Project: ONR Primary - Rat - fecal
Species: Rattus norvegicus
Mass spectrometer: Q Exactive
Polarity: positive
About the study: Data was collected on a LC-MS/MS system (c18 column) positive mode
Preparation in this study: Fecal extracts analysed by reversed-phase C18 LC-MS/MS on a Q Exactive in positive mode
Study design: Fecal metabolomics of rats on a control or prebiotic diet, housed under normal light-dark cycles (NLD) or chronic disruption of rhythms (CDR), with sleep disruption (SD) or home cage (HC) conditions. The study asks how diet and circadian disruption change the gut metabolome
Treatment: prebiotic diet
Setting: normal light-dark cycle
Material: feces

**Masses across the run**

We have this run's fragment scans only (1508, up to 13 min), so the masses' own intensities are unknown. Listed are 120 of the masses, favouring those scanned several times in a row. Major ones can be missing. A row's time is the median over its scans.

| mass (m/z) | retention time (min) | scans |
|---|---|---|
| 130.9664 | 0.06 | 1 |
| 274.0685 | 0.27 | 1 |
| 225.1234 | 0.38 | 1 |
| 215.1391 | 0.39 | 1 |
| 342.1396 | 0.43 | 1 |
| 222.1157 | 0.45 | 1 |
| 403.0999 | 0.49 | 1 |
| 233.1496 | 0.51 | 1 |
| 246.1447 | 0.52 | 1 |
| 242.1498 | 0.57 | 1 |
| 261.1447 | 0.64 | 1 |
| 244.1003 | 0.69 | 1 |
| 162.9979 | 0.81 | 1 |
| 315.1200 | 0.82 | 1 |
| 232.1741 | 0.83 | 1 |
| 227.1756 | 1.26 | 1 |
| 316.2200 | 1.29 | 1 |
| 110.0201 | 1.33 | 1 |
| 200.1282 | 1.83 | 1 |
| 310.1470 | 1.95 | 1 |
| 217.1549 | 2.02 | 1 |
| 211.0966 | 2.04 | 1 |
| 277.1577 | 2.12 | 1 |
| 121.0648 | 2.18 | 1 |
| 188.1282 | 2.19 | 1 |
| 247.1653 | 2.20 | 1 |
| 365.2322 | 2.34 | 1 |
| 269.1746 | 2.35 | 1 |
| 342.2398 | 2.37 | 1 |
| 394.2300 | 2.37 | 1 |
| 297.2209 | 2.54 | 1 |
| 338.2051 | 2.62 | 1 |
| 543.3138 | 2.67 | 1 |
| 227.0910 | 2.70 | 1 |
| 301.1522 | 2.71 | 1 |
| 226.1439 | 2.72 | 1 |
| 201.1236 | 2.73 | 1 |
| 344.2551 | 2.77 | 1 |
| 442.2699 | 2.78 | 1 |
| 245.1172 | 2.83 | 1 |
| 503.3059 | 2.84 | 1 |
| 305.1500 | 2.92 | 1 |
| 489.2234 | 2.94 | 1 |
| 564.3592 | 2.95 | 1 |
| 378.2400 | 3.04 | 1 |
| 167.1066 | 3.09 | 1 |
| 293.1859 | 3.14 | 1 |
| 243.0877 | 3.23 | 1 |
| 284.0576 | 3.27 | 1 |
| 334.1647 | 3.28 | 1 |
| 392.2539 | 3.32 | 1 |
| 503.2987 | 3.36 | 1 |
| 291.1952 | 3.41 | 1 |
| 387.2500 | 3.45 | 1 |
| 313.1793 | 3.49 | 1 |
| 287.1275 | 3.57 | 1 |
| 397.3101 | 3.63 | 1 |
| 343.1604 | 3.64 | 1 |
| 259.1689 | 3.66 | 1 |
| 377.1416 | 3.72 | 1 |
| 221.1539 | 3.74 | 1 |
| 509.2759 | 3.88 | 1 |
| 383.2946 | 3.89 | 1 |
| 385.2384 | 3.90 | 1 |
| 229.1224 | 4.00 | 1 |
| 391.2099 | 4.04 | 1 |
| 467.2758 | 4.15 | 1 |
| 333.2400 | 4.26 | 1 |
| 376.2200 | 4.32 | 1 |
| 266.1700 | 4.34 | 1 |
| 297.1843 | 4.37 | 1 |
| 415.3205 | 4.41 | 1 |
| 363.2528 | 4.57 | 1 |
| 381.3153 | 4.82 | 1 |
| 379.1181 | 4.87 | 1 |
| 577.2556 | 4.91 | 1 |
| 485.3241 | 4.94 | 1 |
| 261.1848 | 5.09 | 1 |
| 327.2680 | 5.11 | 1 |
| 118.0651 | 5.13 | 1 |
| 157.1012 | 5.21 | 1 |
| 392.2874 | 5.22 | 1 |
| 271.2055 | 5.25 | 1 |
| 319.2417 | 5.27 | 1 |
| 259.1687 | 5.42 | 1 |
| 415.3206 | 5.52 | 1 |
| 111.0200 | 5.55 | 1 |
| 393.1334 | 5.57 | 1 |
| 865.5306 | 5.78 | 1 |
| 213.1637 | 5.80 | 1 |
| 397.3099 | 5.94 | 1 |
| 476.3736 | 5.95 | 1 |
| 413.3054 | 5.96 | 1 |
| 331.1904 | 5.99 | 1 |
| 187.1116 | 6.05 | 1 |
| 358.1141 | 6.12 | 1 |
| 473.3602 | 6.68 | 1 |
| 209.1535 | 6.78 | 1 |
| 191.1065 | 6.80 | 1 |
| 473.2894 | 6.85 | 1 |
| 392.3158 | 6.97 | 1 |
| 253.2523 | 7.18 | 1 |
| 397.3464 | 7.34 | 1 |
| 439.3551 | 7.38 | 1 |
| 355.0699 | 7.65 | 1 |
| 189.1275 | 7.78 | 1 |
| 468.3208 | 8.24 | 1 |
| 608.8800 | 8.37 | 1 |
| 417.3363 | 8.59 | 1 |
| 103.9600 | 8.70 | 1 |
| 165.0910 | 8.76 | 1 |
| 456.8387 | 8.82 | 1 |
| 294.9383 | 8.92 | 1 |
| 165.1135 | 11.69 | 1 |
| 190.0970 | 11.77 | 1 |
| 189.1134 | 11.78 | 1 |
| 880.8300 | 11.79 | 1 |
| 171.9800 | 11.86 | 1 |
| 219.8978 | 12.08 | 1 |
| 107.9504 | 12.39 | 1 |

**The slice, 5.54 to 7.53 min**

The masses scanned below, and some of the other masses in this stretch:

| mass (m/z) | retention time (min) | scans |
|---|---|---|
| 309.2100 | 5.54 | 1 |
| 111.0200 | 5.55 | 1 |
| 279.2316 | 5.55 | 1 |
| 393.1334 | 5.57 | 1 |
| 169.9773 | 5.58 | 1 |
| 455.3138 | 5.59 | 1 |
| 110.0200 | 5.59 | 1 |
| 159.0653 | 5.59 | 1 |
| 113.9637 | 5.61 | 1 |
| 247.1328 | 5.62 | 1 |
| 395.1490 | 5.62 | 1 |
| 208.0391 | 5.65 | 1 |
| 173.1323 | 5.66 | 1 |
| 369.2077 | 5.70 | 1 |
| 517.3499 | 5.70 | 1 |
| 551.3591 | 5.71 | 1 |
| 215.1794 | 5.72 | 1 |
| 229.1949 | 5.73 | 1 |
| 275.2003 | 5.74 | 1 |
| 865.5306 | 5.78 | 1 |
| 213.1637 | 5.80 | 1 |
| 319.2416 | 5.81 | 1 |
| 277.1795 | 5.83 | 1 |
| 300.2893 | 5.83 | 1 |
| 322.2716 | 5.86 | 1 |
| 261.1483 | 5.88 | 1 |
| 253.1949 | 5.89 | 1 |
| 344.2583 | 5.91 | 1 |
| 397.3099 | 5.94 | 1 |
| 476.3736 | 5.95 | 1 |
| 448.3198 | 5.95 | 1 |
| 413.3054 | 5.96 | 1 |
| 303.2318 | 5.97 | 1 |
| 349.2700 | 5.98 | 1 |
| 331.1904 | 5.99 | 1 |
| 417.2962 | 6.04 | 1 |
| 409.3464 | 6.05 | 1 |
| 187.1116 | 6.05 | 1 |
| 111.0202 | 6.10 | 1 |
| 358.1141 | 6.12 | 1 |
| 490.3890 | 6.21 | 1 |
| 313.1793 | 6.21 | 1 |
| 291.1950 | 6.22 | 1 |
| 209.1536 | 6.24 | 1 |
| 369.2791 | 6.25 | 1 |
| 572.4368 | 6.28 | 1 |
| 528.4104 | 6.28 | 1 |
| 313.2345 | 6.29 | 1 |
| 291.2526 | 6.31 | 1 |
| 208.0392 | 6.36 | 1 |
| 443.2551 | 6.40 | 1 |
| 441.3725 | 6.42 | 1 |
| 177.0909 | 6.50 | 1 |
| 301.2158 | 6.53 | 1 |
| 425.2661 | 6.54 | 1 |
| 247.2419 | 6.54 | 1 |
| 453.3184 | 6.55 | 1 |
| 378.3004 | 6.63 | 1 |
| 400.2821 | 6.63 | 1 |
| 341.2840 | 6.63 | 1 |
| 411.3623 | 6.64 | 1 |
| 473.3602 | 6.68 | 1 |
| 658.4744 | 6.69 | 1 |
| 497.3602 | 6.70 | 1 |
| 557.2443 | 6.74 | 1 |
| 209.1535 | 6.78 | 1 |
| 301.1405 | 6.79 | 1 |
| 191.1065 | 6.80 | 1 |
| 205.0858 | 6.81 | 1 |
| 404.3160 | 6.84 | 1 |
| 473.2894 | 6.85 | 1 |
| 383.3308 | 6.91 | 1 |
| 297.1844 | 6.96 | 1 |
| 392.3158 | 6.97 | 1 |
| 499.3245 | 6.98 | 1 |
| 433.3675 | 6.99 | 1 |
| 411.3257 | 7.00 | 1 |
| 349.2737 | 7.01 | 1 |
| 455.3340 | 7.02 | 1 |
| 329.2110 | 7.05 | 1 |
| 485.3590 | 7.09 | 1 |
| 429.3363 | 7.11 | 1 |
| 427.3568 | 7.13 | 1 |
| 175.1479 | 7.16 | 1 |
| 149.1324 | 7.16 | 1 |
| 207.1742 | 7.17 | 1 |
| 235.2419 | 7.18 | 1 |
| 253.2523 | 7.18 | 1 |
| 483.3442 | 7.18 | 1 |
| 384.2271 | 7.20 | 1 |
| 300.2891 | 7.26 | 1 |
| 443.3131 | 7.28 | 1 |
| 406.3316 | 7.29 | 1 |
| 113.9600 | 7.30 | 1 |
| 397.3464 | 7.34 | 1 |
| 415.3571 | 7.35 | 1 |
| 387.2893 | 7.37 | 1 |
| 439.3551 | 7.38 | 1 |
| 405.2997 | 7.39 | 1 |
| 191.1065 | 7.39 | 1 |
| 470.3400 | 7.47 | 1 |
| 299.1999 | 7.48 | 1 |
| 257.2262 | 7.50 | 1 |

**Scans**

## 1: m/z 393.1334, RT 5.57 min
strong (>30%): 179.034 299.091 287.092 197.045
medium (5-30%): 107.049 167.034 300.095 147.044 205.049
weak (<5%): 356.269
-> C23H21O6+; most likely C23H20O6 as [M+H]+. No structure assigned. Confidence 1.00.
Fragment ions: 107.049 C7H7O+ | 147.044 C9H7O2+ | 167.034 C8H7O4+ | 179.034 C9H7O4+ | 197.045 C9H9O5+ loss of C14H12O | 205.049 C11H9O4+ loss of C12H12O2 | 287.092 C16H15O5+ loss of C7H6O | 299.091 C17H15O5+ loss of C6H6O
Possible structures for C23H20O6 [M+H]+ (probability): 17% COc1cc(O)c(Cc2ccccc2O)c(O)c1C(=O)C=Cc1ccc(O)cc1 | 14% methylphelligrin A, COc1cc2c(c(O)c1Cc1ccccc1O)C(=O)CC(c1ccc(O)cc1)O2 | 11% Methylphelligrin B, COc1cc(O)c2c(c1Cc1ccccc1O)OC(c1ccc(O)cc1)CC2=O | 10% COc1cc(O)c(Cc2ccccc2O)c2c1C(=O)CC(c1ccc(O)cc1)O2 (in silico) | 48% none of these

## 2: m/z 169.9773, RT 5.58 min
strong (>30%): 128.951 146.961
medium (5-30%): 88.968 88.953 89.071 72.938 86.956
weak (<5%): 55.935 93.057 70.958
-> Likely inorganic or metal-containing ion. Confidence 0.80.

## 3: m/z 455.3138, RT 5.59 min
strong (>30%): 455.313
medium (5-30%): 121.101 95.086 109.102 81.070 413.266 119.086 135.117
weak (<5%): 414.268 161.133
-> Best ion formula, uncertain: C27H44NaO4+. Another ion of the same compound would help confirm this. Confidence 0.79.
Fragment ions: 81.070 C6H9+ | 95.086 C7H11+ | 109.102 C8H13+ | 119.086 C9H11+ | 121.101 C9H13+ | 135.117 C10H15+ | 161.133 C12H17+ | 413.266 C24H38NaO4+ loss of C3H6 | 455.313 C27H44NaO4+ (precursor)

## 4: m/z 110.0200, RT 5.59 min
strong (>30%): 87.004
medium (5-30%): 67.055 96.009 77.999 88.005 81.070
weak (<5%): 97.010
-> No annotation.

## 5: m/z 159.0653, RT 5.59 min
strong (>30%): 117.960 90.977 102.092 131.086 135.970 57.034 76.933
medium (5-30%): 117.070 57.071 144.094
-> Likely inorganic or metal-containing ion. A better scan would help confirm this. Confidence 0.78.

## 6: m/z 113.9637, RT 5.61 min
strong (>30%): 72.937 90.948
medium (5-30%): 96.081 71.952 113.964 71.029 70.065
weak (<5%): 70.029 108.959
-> Reads as iron adduct ion (FeC2H4NO+). Confidence 0.97.

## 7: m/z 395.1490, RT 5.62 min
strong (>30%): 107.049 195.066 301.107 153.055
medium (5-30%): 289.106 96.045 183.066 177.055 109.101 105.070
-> [M+H]+ of C23H22O6; best candidate, uncertain: COc1cc(O)c(Cc2ccccc2O)c(O)c1C(=O)CCc1ccc(O)cc1. Confidence 0.57.
Fragment ions: 105.070 C8H9+ | 107.049 C7H7O+ | 109.101 C8H13+ | 153.055 C8H9O3+ | 177.055 C10H9O3+ | 183.066 C9H11O4+ | 195.066 C10H11O4+ | 289.106 C16H17O5+ loss of C7H6O | 301.107 C17H17O5+ loss of C6H6O
Possible structures for C23H22O6 [M+H]+ (probability): 57% COc1cc(O)c(Cc2ccccc2O)c(O)c1C(=O)CCc1ccc(O)cc1 | 43% none of these

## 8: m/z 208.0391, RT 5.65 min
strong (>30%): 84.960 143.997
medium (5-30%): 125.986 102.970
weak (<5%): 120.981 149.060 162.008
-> Reads as calcium adduct ion (CaC7H10N3O2+). Confidence 0.80.

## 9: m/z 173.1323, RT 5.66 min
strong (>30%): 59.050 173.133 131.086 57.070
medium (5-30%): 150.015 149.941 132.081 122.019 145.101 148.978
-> The ion is C13H17+. A better scan would help confirm this.

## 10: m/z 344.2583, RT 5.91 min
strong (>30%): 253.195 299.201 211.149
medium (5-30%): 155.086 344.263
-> The ion is C22H34NO2+. Confidence 0.99.
Fragment ions: 155.086 C12H11+ loss of C10H23NO2 | 211.149 C16H19+ loss of C6H15NO2 | 253.195 C19H25+ loss of C3H9NO2 | 299.201 C20H27O2+ loss of C2H7N | 344.263 C22H34NO2+ (precursor)

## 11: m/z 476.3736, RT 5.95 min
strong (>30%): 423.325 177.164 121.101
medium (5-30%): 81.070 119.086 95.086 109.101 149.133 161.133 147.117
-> C29H50NO4+; most likely C29H46O4 as [M+NH4]+. No structure assigned. Confidence 0.85.
Fragment ions: 81.070 C6H9+ | 95.086 C7H11+ | 109.101 C8H13+ | 119.086 C9H11+ | 121.101 C9H13+ | 147.117 C11H15+ | 149.133 C11H17+ | 161.133 C12H17+ | 177.164 C13H21+ | 423.325 C29H43O2+ loss of 2 H2O + NH3

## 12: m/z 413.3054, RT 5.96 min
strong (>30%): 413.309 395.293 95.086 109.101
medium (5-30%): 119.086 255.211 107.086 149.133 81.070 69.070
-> Low-mass fragments fit 149.133 C11H17+, 119.086 C9H11+, 109.101 C8H13+, 107.086 C8H11+, 95.086 C7H11+, 81.070 C6H9+, 69.070 C5H9+.

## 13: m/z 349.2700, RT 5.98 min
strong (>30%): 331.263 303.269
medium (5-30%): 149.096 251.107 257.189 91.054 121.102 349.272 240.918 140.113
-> Low-mass fragments fit 149.096 C10H13O+, 121.102 C9H13+, 91.054 C7H7+.

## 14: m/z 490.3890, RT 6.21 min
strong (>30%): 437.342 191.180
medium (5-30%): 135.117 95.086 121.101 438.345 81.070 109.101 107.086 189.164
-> C30H52NO4+; most likely C30H48O4 as [M+NH4]+. No structure assigned. Confidence 0.97.
Fragment ions: 81.070 C6H9+ | 95.086 C7H11+ | 107.086 C8H11+ | 109.101 C8H13+ | 121.101 C9H13+ | 135.117 C10H15+ | 189.164 C14H21+ | 191.180 C14H23+ | 437.342 C30H45O2+ loss of 2 H2O + NH3

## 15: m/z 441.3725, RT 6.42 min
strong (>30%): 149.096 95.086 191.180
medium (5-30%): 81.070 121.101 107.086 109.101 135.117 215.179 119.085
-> C30H49O2+; most likely C30H48O2 as [M+H]+. No structure assigned. Confidence 0.81. Likely class: Prenol lipids.
Fragment ions: 81.070 C6H9+ | 95.086 C7H11+ | 107.086 C8H11+ | 109.101 C8H13+ | 119.085 C9H11+ | 121.101 C9H13+ | 135.117 C10H15+ | 149.096 C10H13O+ | 191.180 C14H23+ | 215.179 C16H23+
Possible structures for C30H48O2 [M+H]+ (probability): 8% allobetulone, CC1(C)CCC23CCC4(C)C(CCC5C6(C)CCC(=O)C(C)(C)C6CCC54C)C2C1OC3 | 6% Canophyllal, CC1C(=O)CCC2C1(C)CCC1C2(C)CCC2(C)C3CC(C)(C)CCC3(C=O)CCC12C | 86% none of these

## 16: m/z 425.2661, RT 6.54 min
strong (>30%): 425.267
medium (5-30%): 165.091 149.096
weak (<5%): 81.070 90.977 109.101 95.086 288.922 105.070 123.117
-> C25H38NaO4+; most likely C25H38O4 as [M+Na]+. No structure assigned. Another ion of the same compound would help confirm this. Confidence 0.91.
Fragment ions: 81.070 C6H9+ | 95.086 C7H11+ | 105.070 C8H9+ | 109.101 C8H13+ | 123.117 C9H15+ | 149.096 C10H13O+ | 165.091 C10H13O2+ | 425.267 C25H38NaO4+ (precursor)

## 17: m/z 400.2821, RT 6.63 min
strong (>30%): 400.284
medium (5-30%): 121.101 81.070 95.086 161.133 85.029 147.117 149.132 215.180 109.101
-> C23H39NNaO3+; most likely C23H39NO3 as [M+Na]+. No structure assigned. Another ion of the same compound would help confirm this. Confidence 0.93.
Fragment ions: 81.070 C6H9+ | 85.029 C4H5O2+ | 95.086 C7H11+ | 109.101 C8H13+ | 121.101 C9H13+ | 147.117 C11H15+ | 149.132 C11H17+ | 161.133 C12H17+ | 215.180 C16H23+ loss of C7H16NNaO3 | 400.284 C23H39NNaO3+ (precursor)

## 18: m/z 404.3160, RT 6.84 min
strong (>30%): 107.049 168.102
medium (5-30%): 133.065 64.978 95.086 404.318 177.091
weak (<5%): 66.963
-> C25H42NO3+; most likely C25H41NO3 as [M+H]+. No structure assigned. Confidence 0.98.
Fragment ions: 95.086 C7H11+ | 107.049 C7H7O+ | 133.065 C9H9O+ | 168.102 C9H14NO2+ | 177.091 C11H13O2+ | 404.318 C25H42NO3+ (precursor)
Possible structures for C25H41NO3 [M+H]+ (probability): 17% CCCCCCC=CCCCCCCCC(=O)NC(CO)Cc1ccc(O)cc1 (in silico) | 83% none of these

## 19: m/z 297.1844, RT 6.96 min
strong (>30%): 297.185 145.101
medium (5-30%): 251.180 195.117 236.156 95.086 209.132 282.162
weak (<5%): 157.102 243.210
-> The ion is C20H25O2+. Confidence 1.00.
Fragment ions: 95.086 C7H11+ | 145.101 C11H13+ loss of C9H12O2 | 157.102 C12H13+ loss of C8H12O2 | 195.117 C15H15+ loss of C5H10O2 | 209.132 C16H17+ loss of C4H8O2 | 236.156 C18H20+• | 251.180 C19H23+ loss of CH2O2 | 282.162 C19H22O2+• | 297.185 C20H25O2+ (precursor)

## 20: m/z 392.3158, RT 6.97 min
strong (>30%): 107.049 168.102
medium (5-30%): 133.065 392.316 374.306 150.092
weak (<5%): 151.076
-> C24H42NO3+; most likely C24H41NO3 as [M+H]+. No structure assigned. Confidence 0.99. Likely class: Benzene and substituted derivatives.
Fragment ions: 107.049 C7H7O+ | 133.065 C9H9O+ | 150.092 C9H12NO+ | 151.076 C9H11O2+ | 168.102 C9H14NO2+ | 374.306 C24H40NO2+ loss of H2O | 392.316 C24H42NO3+ (precursor)
Possible structures for C24H41NO3 [M+H]+ (probability): 16% CCCCCCCCCCCCCCC(=O)NC(CO)Cc1ccc(O)cc1 (in silico) | 84% none of these

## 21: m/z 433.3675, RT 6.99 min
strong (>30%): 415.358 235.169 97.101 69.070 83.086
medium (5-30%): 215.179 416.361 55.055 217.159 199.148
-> Best ion formula, uncertain: C28H49O3+. Confidence 0.74.
Fragment ions: 55.055 C4H7+ | 69.070 C5H9+ | 83.086 C6H11+ | 97.101 C7H13+ | 199.148 C15H19+ | 215.179 C16H23+ | 217.159 C15H21O+ | 235.169 C15H23O2+ loss of C13H26O | 415.358 C28H47O2+ loss of H2O

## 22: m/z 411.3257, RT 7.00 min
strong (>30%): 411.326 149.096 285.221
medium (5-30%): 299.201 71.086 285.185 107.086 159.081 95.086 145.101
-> The ion is C28H43O2+. Confidence 0.98.
Fragment ions: 71.086 C5H11+ | 95.086 C7H11+ | 107.086 C8H11+ | 145.101 C11H13+ | 149.096 C10H13O+ | 159.081 C11H11O+ | 285.185 C19H25O2+ loss of C9H18 | 285.221 C20H29O+ loss of C8H14O | 299.201 C20H27O2+ loss of C8H16 | 411.326 C28H43O2+ (precursor)

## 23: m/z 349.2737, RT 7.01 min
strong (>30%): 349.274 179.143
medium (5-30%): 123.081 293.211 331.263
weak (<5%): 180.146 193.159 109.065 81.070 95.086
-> The ion is C22H37O3+. Confidence 1.00.
Fragment ions: 123.081 C8H11O+ | 179.143 C12H19O+ loss of C10H18O2 | 293.211 C18H29O3+ loss of C4H8 | 331.263 C22H35O2+ loss of H2O | 349.274 C22H37O3+ (precursor)

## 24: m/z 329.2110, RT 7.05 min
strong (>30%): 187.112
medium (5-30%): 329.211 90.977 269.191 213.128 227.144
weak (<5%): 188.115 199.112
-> C21H29O3+; most likely C21H28O3 as [M+H]+. No structure assigned. Confidence 0.97. Likely class: Prenol lipids.
Fragment ions: 187.112 C13H15O+ loss of C8H14O2 | 213.128 C15H17O+ loss of C6H12O2 | 227.144 C16H19O+ loss of C5H10O2 | 269.191 C19H25O+ loss of C2H4O2 | 329.211 C21H29O3+ (precursor)
Possible structures for C21H28O3 [M+H]+ (probability): 49% methyl 7-oxodehydroabietate, COC(=O)C1(C)CCCC2(C)c3ccc(C(C)C)cc3C(=O)CC12 | 14% COC(=O)C1(C)CCCC2(C)c3cc(O)c(C(C)C)cc3C=CC12 | 6% C=C(C)c1cc(O)cc2c1CCC1C(C)(C(=O)OC)CCCC21C | 31% none of these

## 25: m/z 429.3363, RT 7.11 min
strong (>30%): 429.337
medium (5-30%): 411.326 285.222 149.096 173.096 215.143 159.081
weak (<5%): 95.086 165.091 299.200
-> The ion is C28H45O3+. Confidence 0.93.
Fragment ions: 95.086 C7H11+ | 149.096 C10H13O+ | 159.081 C11H11O+ | 165.091 C10H13O2+ | 173.096 C12H13O+ | 215.143 C15H19O+ | 285.222 C20H29O+ loss of C8H16O2 | 299.200 C20H27O2+ loss of C8H18O | 411.326 C28H43O2+ loss of H2O | 429.337 C28H45O3+ (precursor)

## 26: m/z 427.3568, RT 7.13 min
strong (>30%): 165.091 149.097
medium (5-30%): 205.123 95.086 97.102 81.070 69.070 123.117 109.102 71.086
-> The ion is C29H47O2+. Confidence 1.00. Likely class: Prenol lipids.
Fragment ions: 69.070 C5H9+ | 71.086 C5H11+ | 81.070 C6H9+ | 95.086 C7H11+ | 97.102 C7H13+ | 109.102 C8H13+ | 123.117 C9H15+ | 149.097 C10H13O+ | 165.091 C10H13O2+ | 205.123 C13H17O2+

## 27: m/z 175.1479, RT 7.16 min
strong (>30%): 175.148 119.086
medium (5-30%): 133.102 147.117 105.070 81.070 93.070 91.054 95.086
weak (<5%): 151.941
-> The ion is C13H19+. Confidence 1.00.
Fragment ions: 81.070 C6H9+ loss of C7H10 | 91.054 C7H7+ loss of C6H12 | 93.070 C7H9+ loss of C6H10 | 95.086 C7H11+ loss of C6H8 | 105.070 C8H9+ loss of C5H10 | 119.086 C9H11+ loss of C4H8 | 133.102 C10H13+ loss of C3H6 | 147.117 C11H15+ loss of C2H4 | 175.148 C13H19+ (precursor)
Possible structures for C13H20O [M+H-H2O]+ (probability): 12% 2,5,5-trimethyl-1,3,6,7-tetrahydronaphthalen-2-ol, CC1(O)CC=C2C(=CCCC2(C)C)C1 | 3% CC1=CC2=CC(O)CC(C)(C)C2CC1 (in silico) | 85% none of these

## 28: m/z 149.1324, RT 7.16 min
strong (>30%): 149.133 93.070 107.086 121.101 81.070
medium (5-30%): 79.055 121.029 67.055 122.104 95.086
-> The ion is C11H17+. Confidence 1.00.
Fragment ions: 67.055 C5H7+ loss of C6H10 | 79.055 C6H7+ loss of C5H10 | 81.070 C6H9+ loss of C5H8 | 93.070 C7H9+ loss of C4H8 | 95.086 C7H11+ loss of C4H6 | 107.086 C8H11+ loss of C3H6 | 121.101 C9H13+ loss of C2H4 | 149.133 C11H17+ (precursor)

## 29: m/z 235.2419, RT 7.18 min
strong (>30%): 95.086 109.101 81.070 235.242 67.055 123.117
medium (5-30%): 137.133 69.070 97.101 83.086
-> The ion is C17H31+. Confidence 1.00.
Fragment ions: 67.055 C5H7+ loss of C12H24 | 69.070 C5H9+ loss of C12H22 | 81.070 C6H9+ loss of C11H22 | 83.086 C6H11+ loss of C11H20 | 95.086 C7H11+ loss of C10H20 | 97.101 C7H13+ loss of C10H18 | 109.101 C8H13+ loss of C9H18 | 123.117 C9H15+ loss of C8H16 | 137.133 C10H17+ loss of C7H14 | 235.242 C17H31+ (precursor)
Possible structures (probability): 14% heptadeca-8,10-dien-7-ol, CCCCCCC=CC=CC(O)CCCCCC as [M+H-H2O]+ | 14% heptadeca-9,11-dien-8-ol, CCCCCC=CC=CC(O)CCCCCCC as [M+H-H2O]+ | 13% heptadeca-7,9-dien-6-ol, CCCCCCCC=CC=CC(O)CCCCC as [M+H-H2O]+ | 8% 3Z,6Z,9Z-Heptadecatriene, CCC=CCC=CCC=CCCCCCCC as [M+H]+ | 51% none of these

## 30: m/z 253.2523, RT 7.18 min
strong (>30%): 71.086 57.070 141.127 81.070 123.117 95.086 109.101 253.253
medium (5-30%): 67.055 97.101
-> The ion is C17H33O+. Confidence 1.00.
Fragment ions: 57.070 C4H9+ loss of C13H24O | 67.055 C5H7+ loss of C12H26O | 71.086 C5H11+ loss of C12H22O | 81.070 C6H9+ loss of C11H24O | 95.086 C7H11+ loss of C10H22O | 97.101 C7H13+ loss of C10H20O | 109.101 C8H13+ loss of C9H20O | 123.117 C9H15+ loss of C8H18O | 141.127 C9H17O+ loss of C8H16 | 253.253 C17H33O+ (precursor)

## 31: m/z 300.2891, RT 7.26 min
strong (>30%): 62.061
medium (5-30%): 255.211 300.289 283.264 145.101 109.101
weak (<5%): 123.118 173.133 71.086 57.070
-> Level 3: NAE 16:0 | C18H37NO2 | [M+H]+.
Fragment ions: 62.061 C2H8NO+ | 71.086 C5H11+ | 109.101 C8H13+ | 123.118 C9H15+ | 283.264 C18H35O2+ loss of NH3 | 300.289 C18H38NO2+ (precursor)

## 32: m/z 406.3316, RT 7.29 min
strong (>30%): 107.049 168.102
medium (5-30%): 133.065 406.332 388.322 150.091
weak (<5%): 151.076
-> C25H44NO3+; most likely C25H43NO3 as [M+H]+. No structure assigned. Confidence 1.00.
Fragment ions: 107.049 C7H7O+ | 133.065 C9H9O+ | 150.091 C9H12NO+ | 168.102 C9H14NO2+ | 388.322 C25H42NO2+ loss of H2O | 406.332 C25H44NO3+ (precursor)
Possible structures for C25H43NO3 [M+H]+ (probability): 17% CCCCCCCCCCCCCCCC(=O)NC(CO)Cc1ccc(O)cc1 (in silico) | 83% none of these

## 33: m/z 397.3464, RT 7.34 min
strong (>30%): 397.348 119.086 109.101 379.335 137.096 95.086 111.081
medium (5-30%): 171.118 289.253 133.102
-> The ion is C28H45O+. Confidence 1.00.
Fragment ions: 95.086 C7H11+ | 109.101 C8H13+ | 111.081 C7H11O+ | 119.086 C9H11+ | 133.102 C10H13+ | 137.096 C9H13O+ | 171.118 C13H15+ | 289.253 C20H33O+ loss of C8H12 | 397.348 C28H45O+ (precursor)

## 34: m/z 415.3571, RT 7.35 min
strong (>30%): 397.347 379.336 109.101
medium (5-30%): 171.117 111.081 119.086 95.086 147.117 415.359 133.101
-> C28H47O2+; most likely C28H46O2 as [M+H]+. No structure assigned. Confidence 0.91.
Fragment ions: 95.086 C7H11+ | 109.101 C8H13+ | 111.081 C7H11O+ | 119.086 C9H11+ | 133.101 C10H13+ | 147.117 C11H15+ | 171.117 C13H15+ | 379.336 C28H43+ loss of 2 H2O | 397.347 C28H45O+ loss of H2O | 415.359 C28H47O2+ (precursor)
Possible structures for C28H46O2 [M+H]+ (probability): 19% C=C1C(=C(C)C=C2CCCC3(C)C2CCC3C(C)CCCC(C)C)CC(O)CC1O | 8% C=C1C(=CC=C2CCCC3(C)C2CCC3C(C)CCCC(C)C)CC(O)C(C)C1O | 6% CC(C)CCCC(C)C1CC(=O)C2(C)C3=CCC4CC(O)CCC4(C)C3CCC12C | 5% C=C1C(=CC=C2CCCC3(C)C2CCC3C(C)CCCC(C)(C)O)CC(O)CC1C | 5% C=C1CC(C)C(O)(O)CC1=CC=C1CCCC2(C)C1CCC2C(C)CCCC(C)C | 57% none of these

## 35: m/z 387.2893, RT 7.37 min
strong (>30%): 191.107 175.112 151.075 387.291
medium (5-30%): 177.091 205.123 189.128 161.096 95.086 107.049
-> Best ion formula, uncertain: C25H39O3+. Confidence 0.89.
Fragment ions: 95.086 C7H11+ | 107.049 C7H7O+ | 151.075 C9H11O2+ | 161.096 C11H13O+ | 175.112 C12H15O+ | 177.091 C11H13O2+ | 189.128 C13H17O+ loss of C12H22O2 | 191.107 C12H15O2+ loss of C13H24O | 205.123 C13H17O2+ loss of C12H22O | 387.291 C25H39O3+ (precursor)

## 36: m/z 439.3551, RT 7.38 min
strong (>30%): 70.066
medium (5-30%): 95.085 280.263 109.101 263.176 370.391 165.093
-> Low-mass fragments fit 109.101 C8H13+, 95.085 C7H11+, 70.066 C4H8N+.

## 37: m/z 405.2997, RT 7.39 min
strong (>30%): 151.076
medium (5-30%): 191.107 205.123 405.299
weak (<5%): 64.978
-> [M+H]+ of C25H40O4; probably 11'-Carboxy-gamma-chromanol, Cc1c(O)cc2c(c1C)OC(C)(CCCC(C)CCCC(C)CCC(=O)O)CC2 or a near isomer. Confidence 0.71.
Fragment ions: 151.076 C9H11O2+ | 191.107 C12H15O2+ | 205.123 C13H17O2+ | 405.299 C25H41O4+ (precursor)

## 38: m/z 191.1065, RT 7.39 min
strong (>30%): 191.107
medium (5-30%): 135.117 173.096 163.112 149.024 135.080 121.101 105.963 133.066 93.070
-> The ion is C12H15O2+. Confidence 1.00.
Fragment ions: 93.070 C7H9+ loss of C5H6O2 | 121.101 C9H13+ loss of C3H2O2 | 133.066 C9H9O+ loss of C3H6O | 135.080 C9H11O+ loss of C3H4O | 135.117 C10H15+ loss of C2O2 | 163.112 C11H15O+ loss of CO | 173.096 C12H13O+ loss of H2O | 191.107 C12H15O2+ (precursor)

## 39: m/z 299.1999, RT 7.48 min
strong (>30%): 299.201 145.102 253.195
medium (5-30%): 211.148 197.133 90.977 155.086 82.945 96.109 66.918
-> The ion is C20H27O2+. Confidence 1.00.
Fragment ions: 145.102 C11H13+ loss of C9H14O2 | 155.086 C12H11+ loss of C8H16O2 | 197.133 C15H17+ loss of C5H10O2 | 211.148 C16H19+ loss of C4H8O2 | 253.195 C19H25+ loss of CH2O2 | 299.201 C20H27O2+ (precursor)

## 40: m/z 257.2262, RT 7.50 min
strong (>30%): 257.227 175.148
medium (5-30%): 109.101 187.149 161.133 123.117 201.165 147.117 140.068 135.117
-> The ion is C19H29+. Confidence 1.00.
Fragment ions: 109.101 C8H13+ loss of C11H16 | 123.117 C9H15+ loss of C10H14 | 135.117 C10H15+ loss of C9H14 | 147.117 C11H15+ loss of C8H14 | 161.133 C12H17+ loss of C7H12 | 175.148 C13H19+ loss of C6H10 | 187.149 C14H19+ loss of C5H10 | 201.165 C15H21+ loss of C4H8 | 257.227 C19H29+ (precursor)

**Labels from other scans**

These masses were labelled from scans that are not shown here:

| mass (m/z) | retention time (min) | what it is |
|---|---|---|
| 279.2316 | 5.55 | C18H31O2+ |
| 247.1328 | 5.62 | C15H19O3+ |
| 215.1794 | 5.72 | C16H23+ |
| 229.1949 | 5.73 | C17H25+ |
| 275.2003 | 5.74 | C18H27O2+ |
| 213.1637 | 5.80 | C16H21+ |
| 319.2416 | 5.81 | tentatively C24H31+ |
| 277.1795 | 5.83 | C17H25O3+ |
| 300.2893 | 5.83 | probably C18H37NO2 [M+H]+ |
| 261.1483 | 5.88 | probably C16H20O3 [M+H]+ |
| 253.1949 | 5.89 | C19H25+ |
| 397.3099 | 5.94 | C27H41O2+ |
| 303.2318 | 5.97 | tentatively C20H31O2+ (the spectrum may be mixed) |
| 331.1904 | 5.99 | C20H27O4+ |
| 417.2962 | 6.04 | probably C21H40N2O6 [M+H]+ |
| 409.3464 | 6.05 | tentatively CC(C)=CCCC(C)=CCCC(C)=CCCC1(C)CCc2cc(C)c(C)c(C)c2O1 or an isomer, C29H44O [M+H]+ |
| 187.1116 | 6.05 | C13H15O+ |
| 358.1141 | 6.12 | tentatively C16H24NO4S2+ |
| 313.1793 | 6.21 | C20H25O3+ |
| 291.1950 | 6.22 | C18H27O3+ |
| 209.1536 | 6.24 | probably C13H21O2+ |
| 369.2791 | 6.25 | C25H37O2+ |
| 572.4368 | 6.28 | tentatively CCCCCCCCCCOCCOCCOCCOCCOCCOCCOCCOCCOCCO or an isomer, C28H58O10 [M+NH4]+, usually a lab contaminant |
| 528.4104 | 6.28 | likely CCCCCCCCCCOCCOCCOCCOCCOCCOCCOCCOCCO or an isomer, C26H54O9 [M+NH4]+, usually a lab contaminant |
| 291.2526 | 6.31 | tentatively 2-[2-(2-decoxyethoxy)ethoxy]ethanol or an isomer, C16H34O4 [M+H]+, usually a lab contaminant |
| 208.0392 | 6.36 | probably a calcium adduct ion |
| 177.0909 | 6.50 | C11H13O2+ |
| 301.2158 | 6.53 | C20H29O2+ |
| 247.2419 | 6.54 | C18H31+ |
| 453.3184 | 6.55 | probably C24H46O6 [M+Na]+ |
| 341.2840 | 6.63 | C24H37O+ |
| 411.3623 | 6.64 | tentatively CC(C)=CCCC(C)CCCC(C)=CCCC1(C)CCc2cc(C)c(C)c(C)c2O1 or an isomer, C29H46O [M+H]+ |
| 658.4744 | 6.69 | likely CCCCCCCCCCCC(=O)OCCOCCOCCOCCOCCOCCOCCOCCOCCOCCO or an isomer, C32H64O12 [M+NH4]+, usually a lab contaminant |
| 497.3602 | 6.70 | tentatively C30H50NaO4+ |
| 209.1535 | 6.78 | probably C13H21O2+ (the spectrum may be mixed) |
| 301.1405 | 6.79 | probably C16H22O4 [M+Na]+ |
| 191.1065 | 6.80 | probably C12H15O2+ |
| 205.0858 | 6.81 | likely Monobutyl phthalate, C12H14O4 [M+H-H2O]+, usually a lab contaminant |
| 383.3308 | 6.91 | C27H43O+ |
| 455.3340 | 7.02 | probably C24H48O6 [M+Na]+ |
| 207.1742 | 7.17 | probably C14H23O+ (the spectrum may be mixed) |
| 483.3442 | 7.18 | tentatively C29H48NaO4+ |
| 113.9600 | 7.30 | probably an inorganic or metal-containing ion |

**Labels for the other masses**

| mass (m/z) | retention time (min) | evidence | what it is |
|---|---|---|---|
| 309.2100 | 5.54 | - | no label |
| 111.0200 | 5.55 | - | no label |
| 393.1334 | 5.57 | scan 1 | probably C23H20O6 [M+H]+ |
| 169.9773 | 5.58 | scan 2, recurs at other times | probably an inorganic or metal-containing ion (perhaps background, or a peak's tail) |
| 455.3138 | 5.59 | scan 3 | tentatively C27H44NaO4+ |
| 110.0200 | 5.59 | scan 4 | no label |
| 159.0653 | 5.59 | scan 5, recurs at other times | probably an inorganic or metal-containing ion (perhaps background, or a peak's tail) |
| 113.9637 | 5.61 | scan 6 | probably an iron adduct ion |
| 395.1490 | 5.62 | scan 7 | tentatively COc1cc(O)c(Cc2ccccc2O)c(O)c1C(=O)CCc1ccc(O)cc1, C23H22O6 [M+H]+ |
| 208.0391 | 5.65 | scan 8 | probably a calcium adduct ion |
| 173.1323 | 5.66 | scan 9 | probably C13H17+ |
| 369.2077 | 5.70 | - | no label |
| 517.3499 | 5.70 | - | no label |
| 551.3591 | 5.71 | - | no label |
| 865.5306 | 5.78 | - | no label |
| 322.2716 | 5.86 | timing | probably [M+Na]+ of the molecule that gives 300.2893 (C18H37NO2) |
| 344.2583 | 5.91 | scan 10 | C22H34NO2+ |
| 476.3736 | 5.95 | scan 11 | probably C29H46O4 [M+NH4]+ |
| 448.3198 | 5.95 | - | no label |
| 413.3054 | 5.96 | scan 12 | no label |
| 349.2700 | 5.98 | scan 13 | no label |
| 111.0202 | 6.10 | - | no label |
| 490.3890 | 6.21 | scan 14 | probably C30H48O4 [M+NH4]+ |
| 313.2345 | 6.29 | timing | probably [M+Na]+ of the molecule that gives 291.2526 (tentatively 2-[2-(2-decoxyethoxy)ethoxy]ethanol or an isomer), usually a lab contaminant |
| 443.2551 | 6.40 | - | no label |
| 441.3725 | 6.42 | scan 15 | probably C30H48O2 [M+H]+ |
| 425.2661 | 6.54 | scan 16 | probably C25H38O4 [M+Na]+ |
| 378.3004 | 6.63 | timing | probably [M+H]+ of the molecule that gives 400.2821 (C23H39NO3) |
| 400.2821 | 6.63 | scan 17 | probably C23H39NO3 [M+Na]+ |
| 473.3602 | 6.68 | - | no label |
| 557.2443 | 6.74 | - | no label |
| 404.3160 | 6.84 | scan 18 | probably C25H41NO3 [M+H]+ |
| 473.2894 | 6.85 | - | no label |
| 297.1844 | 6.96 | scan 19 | C20H25O2+ |
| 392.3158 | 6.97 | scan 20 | probably C24H41NO3 [M+H]+ |
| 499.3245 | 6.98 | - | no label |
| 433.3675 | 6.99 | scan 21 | tentatively C28H49O3+ |
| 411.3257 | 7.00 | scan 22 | C28H43O2+ |
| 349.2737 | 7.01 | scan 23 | C22H37O3+ |
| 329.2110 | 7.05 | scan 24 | probably C21H28O3 [M+H]+ |
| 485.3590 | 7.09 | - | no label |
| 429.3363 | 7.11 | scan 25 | C28H45O3+ |
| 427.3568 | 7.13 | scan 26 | C29H47O2+ |
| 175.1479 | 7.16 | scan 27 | C13H19+ |
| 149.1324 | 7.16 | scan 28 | C11H17+ |
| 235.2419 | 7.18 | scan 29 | C17H31+ |
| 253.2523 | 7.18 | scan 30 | C17H33O+ |
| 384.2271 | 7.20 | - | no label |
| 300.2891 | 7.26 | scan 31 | NAE 16:0, C18H37NO2 [M+H]+ |
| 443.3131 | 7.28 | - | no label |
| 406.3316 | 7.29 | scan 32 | probably C25H43NO3 [M+H]+ |
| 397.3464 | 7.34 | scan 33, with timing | probably [M+H-H2O]+ of the molecule that gives 415.3571 (C28H46O2) |
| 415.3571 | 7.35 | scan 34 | probably C28H46O2 [M+H]+ |
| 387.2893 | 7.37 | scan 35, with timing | probably [M+H-H2O]+ of the molecule that gives 405.2997 (likely 11'-Carboxy-gamma-chromanol or an isomer) |
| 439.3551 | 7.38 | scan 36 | no label |
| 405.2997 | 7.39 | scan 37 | likely 11'-Carboxy-gamma-chromanol or an isomer, C25H40O4 [M+H]+ |
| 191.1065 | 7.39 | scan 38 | C12H15O2+ |
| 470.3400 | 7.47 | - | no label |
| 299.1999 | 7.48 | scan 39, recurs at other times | C20H27O2+ (perhaps background, or a peak's tail) |
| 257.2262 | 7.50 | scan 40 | C19H29+ |

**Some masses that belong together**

- At 5.83 min, 2 masses probably come from one molecule, C18H37NO2: 300.2893 [M+H]+ and 322.2716 [M+Na]+.
- At 6.31 min, 2 masses probably come from one molecule, tentatively 2-[2-(2-decoxyethoxy)ethoxy]ethanol or an isomer (C16H34O4), usually a lab contaminant: 291.2526 [M+H]+ and 313.2345 [M+Na]+.
- At 6.63 min, 2 masses probably come from one molecule, C23H39NO3: 400.2821 [M+Na]+ and 378.3004 [M+H]+.
- At 7.35 min, 2 masses probably come from one molecule, C28H46O2: 415.3571 [M+H]+ and 397.3464 [M+H-H2O]+.
- At 7.39 min, 2 masses probably come from one molecule, likely 11'-Carboxy-gamma-chromanol or an isomer (C25H40O4): 405.2997 [M+H]+ and 387.2893 [M+H-H2O]+.